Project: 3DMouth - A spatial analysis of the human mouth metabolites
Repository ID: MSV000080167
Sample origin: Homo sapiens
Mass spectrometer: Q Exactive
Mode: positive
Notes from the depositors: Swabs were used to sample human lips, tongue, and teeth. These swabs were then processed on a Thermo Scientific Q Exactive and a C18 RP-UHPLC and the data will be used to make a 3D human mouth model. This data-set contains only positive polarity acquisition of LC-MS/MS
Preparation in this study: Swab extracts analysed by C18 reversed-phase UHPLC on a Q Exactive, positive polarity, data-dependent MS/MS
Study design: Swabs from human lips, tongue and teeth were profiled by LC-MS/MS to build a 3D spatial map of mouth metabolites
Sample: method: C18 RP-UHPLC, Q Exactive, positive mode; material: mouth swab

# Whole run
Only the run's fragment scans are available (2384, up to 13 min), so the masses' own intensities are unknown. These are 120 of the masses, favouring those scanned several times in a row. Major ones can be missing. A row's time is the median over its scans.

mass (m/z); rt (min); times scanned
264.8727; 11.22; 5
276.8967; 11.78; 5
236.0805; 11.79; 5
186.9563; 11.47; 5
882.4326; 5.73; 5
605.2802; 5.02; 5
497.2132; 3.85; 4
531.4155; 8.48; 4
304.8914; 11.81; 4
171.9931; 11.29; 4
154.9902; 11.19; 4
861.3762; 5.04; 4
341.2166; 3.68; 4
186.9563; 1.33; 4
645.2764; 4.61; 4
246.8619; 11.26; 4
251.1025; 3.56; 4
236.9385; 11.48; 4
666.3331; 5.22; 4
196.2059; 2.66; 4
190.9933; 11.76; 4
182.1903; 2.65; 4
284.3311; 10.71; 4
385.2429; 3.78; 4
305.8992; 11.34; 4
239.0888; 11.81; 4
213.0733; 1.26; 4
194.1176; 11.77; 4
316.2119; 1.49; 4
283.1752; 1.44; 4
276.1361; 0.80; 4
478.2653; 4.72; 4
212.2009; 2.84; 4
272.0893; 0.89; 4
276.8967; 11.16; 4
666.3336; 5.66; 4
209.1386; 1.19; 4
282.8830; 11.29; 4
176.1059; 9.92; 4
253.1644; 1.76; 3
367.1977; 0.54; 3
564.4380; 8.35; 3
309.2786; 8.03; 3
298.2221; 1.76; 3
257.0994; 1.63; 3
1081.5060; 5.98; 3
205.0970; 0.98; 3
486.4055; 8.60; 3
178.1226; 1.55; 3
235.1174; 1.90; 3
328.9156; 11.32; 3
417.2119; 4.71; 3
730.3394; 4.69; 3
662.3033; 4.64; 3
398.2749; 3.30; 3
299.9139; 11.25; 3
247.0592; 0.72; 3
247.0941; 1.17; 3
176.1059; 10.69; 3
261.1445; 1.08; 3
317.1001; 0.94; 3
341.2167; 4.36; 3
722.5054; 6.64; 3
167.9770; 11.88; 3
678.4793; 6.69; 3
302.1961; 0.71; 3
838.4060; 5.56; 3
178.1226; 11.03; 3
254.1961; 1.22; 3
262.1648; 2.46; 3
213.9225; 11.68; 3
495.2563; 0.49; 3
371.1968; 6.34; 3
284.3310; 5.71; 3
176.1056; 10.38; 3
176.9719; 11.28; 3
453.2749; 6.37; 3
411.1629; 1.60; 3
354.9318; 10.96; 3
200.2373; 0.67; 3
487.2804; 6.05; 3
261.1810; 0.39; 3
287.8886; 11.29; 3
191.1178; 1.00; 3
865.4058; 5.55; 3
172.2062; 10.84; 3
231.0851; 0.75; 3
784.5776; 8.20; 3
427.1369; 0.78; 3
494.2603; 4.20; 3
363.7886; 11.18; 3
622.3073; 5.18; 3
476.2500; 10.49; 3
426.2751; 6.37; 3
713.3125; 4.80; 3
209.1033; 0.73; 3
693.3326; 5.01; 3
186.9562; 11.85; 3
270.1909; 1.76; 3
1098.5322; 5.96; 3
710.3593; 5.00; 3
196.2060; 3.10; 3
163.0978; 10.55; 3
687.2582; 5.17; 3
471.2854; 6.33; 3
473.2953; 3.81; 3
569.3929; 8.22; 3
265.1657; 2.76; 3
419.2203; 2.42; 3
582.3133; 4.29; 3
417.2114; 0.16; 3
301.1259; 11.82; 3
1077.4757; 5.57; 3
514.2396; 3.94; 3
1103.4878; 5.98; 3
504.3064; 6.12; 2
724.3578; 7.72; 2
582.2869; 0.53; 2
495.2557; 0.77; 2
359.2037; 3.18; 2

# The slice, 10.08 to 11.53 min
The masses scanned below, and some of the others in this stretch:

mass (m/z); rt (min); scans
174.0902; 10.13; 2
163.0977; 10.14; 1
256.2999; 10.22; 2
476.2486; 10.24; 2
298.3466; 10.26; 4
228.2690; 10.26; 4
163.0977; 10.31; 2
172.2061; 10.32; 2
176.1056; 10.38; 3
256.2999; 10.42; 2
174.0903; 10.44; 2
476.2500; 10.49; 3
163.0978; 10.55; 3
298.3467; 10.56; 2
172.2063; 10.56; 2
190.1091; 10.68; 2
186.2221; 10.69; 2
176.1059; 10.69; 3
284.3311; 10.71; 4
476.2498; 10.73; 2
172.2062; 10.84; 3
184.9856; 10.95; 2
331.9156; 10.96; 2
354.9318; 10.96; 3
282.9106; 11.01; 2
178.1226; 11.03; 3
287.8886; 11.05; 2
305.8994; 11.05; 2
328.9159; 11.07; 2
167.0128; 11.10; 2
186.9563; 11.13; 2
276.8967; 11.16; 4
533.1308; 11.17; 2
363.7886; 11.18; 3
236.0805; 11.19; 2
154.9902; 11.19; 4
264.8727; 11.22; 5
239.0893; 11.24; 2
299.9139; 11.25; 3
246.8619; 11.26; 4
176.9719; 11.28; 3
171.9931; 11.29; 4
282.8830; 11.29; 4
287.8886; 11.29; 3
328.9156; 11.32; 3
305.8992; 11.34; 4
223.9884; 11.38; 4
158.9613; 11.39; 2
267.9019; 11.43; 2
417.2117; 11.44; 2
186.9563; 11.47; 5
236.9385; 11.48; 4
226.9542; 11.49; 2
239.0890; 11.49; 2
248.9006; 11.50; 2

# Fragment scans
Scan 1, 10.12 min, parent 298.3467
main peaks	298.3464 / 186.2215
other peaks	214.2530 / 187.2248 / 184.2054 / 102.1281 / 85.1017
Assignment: Composition C20H44N+; not identified further. Likely class: Organonitrogen compounds.
Peak formulas, by exact mass:
298.3464 = C20H44N+ precursor
186.2215 = C12H28N+
102.1281 = C6H16N+

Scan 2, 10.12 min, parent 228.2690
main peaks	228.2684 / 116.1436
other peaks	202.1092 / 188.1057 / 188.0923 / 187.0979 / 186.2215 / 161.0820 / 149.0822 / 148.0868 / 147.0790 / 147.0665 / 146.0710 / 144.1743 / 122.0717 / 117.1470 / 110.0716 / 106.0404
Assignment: Composition C15H34N+; not identified further. Likely class: Organonitrogen compounds.
Peak formulas, by exact mass:
228.2684 = C15H34N+ precursor
116.1436 = C7H18N+

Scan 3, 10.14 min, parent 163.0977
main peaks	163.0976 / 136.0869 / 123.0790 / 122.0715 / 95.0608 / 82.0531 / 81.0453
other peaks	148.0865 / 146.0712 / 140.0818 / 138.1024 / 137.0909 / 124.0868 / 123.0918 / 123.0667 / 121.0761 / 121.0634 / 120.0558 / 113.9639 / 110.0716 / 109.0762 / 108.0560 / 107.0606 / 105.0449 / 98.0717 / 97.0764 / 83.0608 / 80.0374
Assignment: Composition C8H11N4+; not identified further.
Peak formulas, by exact mass:
163.0976 = C8H11N4+ precursor
146.0712 = C8H8N3+
136.0869 = C7H10N3+
124.0868 = C6H10N3+
123.0918 = C7H11N2+
123.0790 = C6H9N3+•
123.0667 = C5H7N4+
122.0715 = C6H8N3+
121.0761 = C7H9N2+
120.0558 = C6H6N3+
110.0716 = C5H8N3+
109.0762 = C6H9N2+
107.0606 = C6H7N2+
98.0717 = C4H8N3+
97.0764 = C5H9N2+
95.0608 = C5H7N2+
83.0608 = C4H7N2+
81.0453 = C4H5N2+

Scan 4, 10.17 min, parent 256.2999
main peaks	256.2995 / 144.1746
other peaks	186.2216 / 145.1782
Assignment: Composition C17H38N+; not identified further. Likely class: Organonitrogen compounds.
Peak formulas, by exact mass:
256.2995 = C17H38N+ precursor
186.2216 = C12H28N+
144.1746 = C9H22N+

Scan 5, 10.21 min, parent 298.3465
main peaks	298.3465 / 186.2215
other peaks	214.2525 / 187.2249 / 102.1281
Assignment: Composition C20H44N+; not identified further. Likely class: Organonitrogen compounds.
Peak formulas, by exact mass:
298.3465 = C20H44N+ precursor
186.2215 = C12H28N+
102.1281 = C6H16N+

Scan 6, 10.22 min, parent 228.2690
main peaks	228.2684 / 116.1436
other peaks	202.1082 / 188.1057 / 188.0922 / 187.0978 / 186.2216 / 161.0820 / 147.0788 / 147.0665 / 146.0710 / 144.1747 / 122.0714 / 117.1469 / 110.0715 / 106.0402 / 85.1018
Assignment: Composition C15H34N+; not identified further. Likely class: Organonitrogen compounds.
Peak formulas, by exact mass:
228.2684 = C15H34N+ precursor
116.1436 = C7H18N+

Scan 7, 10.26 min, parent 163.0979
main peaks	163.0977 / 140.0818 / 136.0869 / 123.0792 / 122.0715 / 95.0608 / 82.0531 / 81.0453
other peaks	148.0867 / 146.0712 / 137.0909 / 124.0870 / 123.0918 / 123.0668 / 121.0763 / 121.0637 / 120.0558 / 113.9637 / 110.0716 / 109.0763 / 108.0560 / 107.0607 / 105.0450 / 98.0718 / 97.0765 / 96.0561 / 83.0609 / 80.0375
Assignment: Composition C8H11N4+; not identified further.
Peak formulas, by exact mass:
163.0977 = C8H11N4+ precursor
146.0712 = C8H8N3+
136.0869 = C7H10N3+
124.0870 = C6H10N3+
123.0918 = C7H11N2+
123.0792 = C6H9N3+•
123.0668 = C5H7N4+
122.0715 = C6H8N3+
121.0763 = C7H9N2+
120.0558 = C6H6N3+
110.0716 = C5H8N3+
109.0763 = C6H9N2+
107.0607 = C6H7N2+
98.0718 = C4H8N3+
97.0765 = C5H9N2+
95.0608 = C5H7N2+
83.0609 = C4H7N2+
81.0453 = C4H5N2+

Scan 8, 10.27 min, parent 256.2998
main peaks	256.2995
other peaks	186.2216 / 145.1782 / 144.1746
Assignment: Composition C17H38N+; not identified further. Likely class: Organonitrogen compounds.
Peak formulas, by exact mass:
256.2995 = C17H38N+ precursor
186.2216 = C12H28N+
144.1746 = C9H22N+

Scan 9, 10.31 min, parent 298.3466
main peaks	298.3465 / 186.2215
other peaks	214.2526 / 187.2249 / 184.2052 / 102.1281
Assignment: Composition C20H44N+; not identified further. Likely class: Organonitrogen compounds.
Peak formulas, by exact mass:
298.3465 = C20H44N+ precursor
186.2215 = C12H28N+
102.1281 = C6H16N+

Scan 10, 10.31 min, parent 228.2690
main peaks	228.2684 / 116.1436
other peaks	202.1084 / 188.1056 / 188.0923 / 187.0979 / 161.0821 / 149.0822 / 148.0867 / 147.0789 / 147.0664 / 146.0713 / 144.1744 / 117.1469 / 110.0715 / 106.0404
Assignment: Composition C15H34N+; not identified further. Likely class: Organonitrogen compounds.
Peak formulas, by exact mass:
228.2684 = C15H34N+ precursor
116.1436 = C7H18N+

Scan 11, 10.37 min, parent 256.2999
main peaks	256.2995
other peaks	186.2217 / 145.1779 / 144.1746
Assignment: Composition C17H38N+; not identified further. Likely class: Organonitrogen compounds.
Peak formulas, by exact mass:
256.2995 = C17H38N+ precursor
186.2217 = C12H28N+
144.1746 = C9H22N+

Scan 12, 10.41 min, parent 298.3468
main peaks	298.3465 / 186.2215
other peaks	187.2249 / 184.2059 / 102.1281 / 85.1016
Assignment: Composition C20H44N+; not identified further. Likely class: Organonitrogen compounds.
Peak formulas, by exact mass:
298.3465 = C20H44N+ precursor
186.2215 = C12H28N+
102.1281 = C6H16N+

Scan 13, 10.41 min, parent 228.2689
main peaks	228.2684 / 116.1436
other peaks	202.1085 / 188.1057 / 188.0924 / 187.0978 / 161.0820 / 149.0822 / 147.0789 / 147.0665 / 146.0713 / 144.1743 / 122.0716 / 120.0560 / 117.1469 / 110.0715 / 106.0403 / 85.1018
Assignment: Composition C15H34N+; not identified further. Likely class: Organonitrogen compounds.
Peak formulas, by exact mass:
228.2684 = C15H34N+ precursor
116.1436 = C7H18N+

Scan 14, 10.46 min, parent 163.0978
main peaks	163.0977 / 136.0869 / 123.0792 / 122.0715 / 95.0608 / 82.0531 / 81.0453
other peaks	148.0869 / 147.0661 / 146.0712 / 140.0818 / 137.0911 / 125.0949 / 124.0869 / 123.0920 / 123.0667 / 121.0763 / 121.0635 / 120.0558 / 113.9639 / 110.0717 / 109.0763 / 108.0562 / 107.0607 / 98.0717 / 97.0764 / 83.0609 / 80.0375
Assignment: Composition C8H11N4+; not identified further.
Peak formulas, by exact mass:
163.0977 = C8H11N4+ precursor
146.0712 = C8H8N3+
136.0869 = C7H10N3+
124.0869 = C6H10N3+
123.0920 = C7H11N2+
123.0792 = C6H9N3+•
123.0667 = C5H7N4+
122.0715 = C6H8N3+
121.0763 = C7H9N2+
120.0558 = C6H6N3+
110.0717 = C5H8N3+
109.0763 = C6H9N2+
108.0562 = C5H6N3+
107.0607 = C6H7N2+
98.0717 = C4H8N3+
97.0764 = C5H9N2+
95.0608 = C5H7N2+
83.0609 = C4H7N2+
81.0453 = C4H5N2+

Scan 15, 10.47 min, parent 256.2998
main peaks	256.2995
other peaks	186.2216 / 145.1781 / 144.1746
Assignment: Composition C17H38N+; not identified further. Likely class: Organonitrogen compounds.
Peak formulas, by exact mass:
256.2995 = C17H38N+ precursor
186.2216 = C12H28N+
144.1746 = C9H22N+

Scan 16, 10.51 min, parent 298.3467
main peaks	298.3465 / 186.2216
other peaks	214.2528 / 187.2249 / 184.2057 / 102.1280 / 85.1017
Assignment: Composition C20H44N+; not identified further. Likely class: Organonitrogen compounds.
Peak formulas, by exact mass:
298.3465 = C20H44N+ precursor
186.2216 = C12H28N+
102.1280 = C6H16N+

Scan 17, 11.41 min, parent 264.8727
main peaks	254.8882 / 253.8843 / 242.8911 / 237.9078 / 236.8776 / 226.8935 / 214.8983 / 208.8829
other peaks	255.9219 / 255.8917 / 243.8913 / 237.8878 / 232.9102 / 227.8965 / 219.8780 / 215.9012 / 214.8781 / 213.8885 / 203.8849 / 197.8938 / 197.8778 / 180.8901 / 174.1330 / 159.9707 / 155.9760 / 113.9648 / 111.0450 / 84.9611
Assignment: Likely inorganic or metal-containing ion.

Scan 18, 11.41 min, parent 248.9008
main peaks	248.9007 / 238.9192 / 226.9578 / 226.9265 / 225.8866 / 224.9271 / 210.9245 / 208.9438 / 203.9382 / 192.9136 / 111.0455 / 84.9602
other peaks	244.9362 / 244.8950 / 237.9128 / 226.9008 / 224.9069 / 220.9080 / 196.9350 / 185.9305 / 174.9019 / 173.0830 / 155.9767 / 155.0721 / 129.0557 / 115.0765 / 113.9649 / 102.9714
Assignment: Likely inorganic or metal-containing ion.

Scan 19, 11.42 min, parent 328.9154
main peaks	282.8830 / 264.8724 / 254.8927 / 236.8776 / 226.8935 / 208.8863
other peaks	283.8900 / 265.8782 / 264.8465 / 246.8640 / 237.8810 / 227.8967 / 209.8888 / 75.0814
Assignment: Likely inorganic or metal-containing ion.

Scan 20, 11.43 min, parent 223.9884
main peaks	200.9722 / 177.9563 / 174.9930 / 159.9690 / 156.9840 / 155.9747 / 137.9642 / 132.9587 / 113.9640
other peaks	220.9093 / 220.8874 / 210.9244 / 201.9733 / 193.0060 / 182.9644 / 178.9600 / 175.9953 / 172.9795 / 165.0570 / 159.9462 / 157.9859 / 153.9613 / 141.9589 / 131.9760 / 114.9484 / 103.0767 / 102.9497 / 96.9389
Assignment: Likely inorganic or metal-containing ion.

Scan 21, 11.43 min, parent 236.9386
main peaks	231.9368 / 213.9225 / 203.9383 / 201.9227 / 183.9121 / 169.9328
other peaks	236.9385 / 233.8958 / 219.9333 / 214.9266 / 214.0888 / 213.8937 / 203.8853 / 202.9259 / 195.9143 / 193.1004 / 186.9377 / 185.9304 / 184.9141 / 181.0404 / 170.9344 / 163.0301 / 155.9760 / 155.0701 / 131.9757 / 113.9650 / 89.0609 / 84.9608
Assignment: Likely inorganic or metal-containing ion.

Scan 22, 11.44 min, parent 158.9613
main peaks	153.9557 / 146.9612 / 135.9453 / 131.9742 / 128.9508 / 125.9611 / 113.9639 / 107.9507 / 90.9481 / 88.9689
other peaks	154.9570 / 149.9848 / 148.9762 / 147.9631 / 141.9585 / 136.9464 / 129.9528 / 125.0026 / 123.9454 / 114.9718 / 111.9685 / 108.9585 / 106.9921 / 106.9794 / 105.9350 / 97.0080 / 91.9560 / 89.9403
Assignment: Likely salt cluster ion.

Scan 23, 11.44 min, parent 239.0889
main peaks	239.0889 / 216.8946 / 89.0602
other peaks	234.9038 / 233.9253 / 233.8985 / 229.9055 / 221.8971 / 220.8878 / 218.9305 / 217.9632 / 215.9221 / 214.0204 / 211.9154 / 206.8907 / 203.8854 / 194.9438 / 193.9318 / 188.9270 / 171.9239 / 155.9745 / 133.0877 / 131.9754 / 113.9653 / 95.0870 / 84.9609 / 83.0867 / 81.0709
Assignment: Likely inorganic or metal-containing ion. This scan alone may not settle the call.

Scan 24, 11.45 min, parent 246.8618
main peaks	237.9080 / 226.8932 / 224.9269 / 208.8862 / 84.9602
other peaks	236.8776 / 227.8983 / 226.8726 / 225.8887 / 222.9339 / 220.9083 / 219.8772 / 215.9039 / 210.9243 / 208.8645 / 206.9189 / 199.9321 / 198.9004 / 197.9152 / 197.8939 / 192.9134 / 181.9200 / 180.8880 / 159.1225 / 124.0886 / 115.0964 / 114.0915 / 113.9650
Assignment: Likely inorganic or metal-containing ion.

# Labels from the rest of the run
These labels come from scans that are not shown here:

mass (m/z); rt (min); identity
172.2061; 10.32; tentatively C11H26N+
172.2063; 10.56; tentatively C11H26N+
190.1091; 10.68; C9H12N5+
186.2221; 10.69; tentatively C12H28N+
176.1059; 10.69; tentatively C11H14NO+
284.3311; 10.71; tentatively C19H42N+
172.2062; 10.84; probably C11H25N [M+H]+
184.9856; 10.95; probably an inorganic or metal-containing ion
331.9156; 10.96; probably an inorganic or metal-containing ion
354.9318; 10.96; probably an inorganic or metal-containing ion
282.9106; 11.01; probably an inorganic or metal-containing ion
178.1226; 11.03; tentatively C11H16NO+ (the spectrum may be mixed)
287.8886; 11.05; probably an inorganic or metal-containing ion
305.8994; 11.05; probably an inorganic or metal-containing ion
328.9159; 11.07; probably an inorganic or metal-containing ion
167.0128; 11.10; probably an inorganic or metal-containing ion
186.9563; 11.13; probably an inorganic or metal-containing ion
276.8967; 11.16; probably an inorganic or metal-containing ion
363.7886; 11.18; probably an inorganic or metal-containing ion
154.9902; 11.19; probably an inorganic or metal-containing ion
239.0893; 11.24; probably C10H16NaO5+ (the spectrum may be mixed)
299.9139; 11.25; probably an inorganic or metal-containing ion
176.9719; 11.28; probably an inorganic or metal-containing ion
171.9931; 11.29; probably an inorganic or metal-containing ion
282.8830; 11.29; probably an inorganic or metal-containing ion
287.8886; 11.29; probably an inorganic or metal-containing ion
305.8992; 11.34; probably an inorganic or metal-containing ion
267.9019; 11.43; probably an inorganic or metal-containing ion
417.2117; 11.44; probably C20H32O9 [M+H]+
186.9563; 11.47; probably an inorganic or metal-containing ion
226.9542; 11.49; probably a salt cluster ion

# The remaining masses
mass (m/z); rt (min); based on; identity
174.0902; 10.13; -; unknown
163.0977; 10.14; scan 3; C8H11N4+
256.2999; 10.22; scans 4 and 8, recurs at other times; C17H38N+ (perhaps background, or a peak's tail)
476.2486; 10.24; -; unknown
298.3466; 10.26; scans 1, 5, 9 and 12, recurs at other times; C20H44N+ (perhaps background, or a peak's tail)
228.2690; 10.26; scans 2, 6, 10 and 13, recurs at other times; C15H34N+ (perhaps background, or a peak's tail)
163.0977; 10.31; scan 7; C8H11N4+
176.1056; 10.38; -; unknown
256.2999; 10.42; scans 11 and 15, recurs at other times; C17H38N+ (perhaps background, or a peak's tail)
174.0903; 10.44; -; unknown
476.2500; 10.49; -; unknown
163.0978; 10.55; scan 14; C8H11N4+
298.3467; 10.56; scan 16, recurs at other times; C20H44N+ (perhaps background, or a peak's tail)
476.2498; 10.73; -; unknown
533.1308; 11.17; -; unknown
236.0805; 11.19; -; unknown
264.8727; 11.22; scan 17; probably an inorganic or metal-containing ion
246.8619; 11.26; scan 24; probably an inorganic or metal-containing ion
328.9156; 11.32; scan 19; probably an inorganic or metal-containing ion
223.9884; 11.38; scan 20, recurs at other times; probably an inorganic or metal-containing ion (perhaps background, or a peak's tail)
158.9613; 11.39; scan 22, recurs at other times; probably a salt cluster ion (perhaps background, or a peak's tail)
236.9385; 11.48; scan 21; probably an inorganic or metal-containing ion
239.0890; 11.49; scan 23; probably an inorganic or metal-containing ion
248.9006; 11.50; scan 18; probably an inorganic or metal-containing ion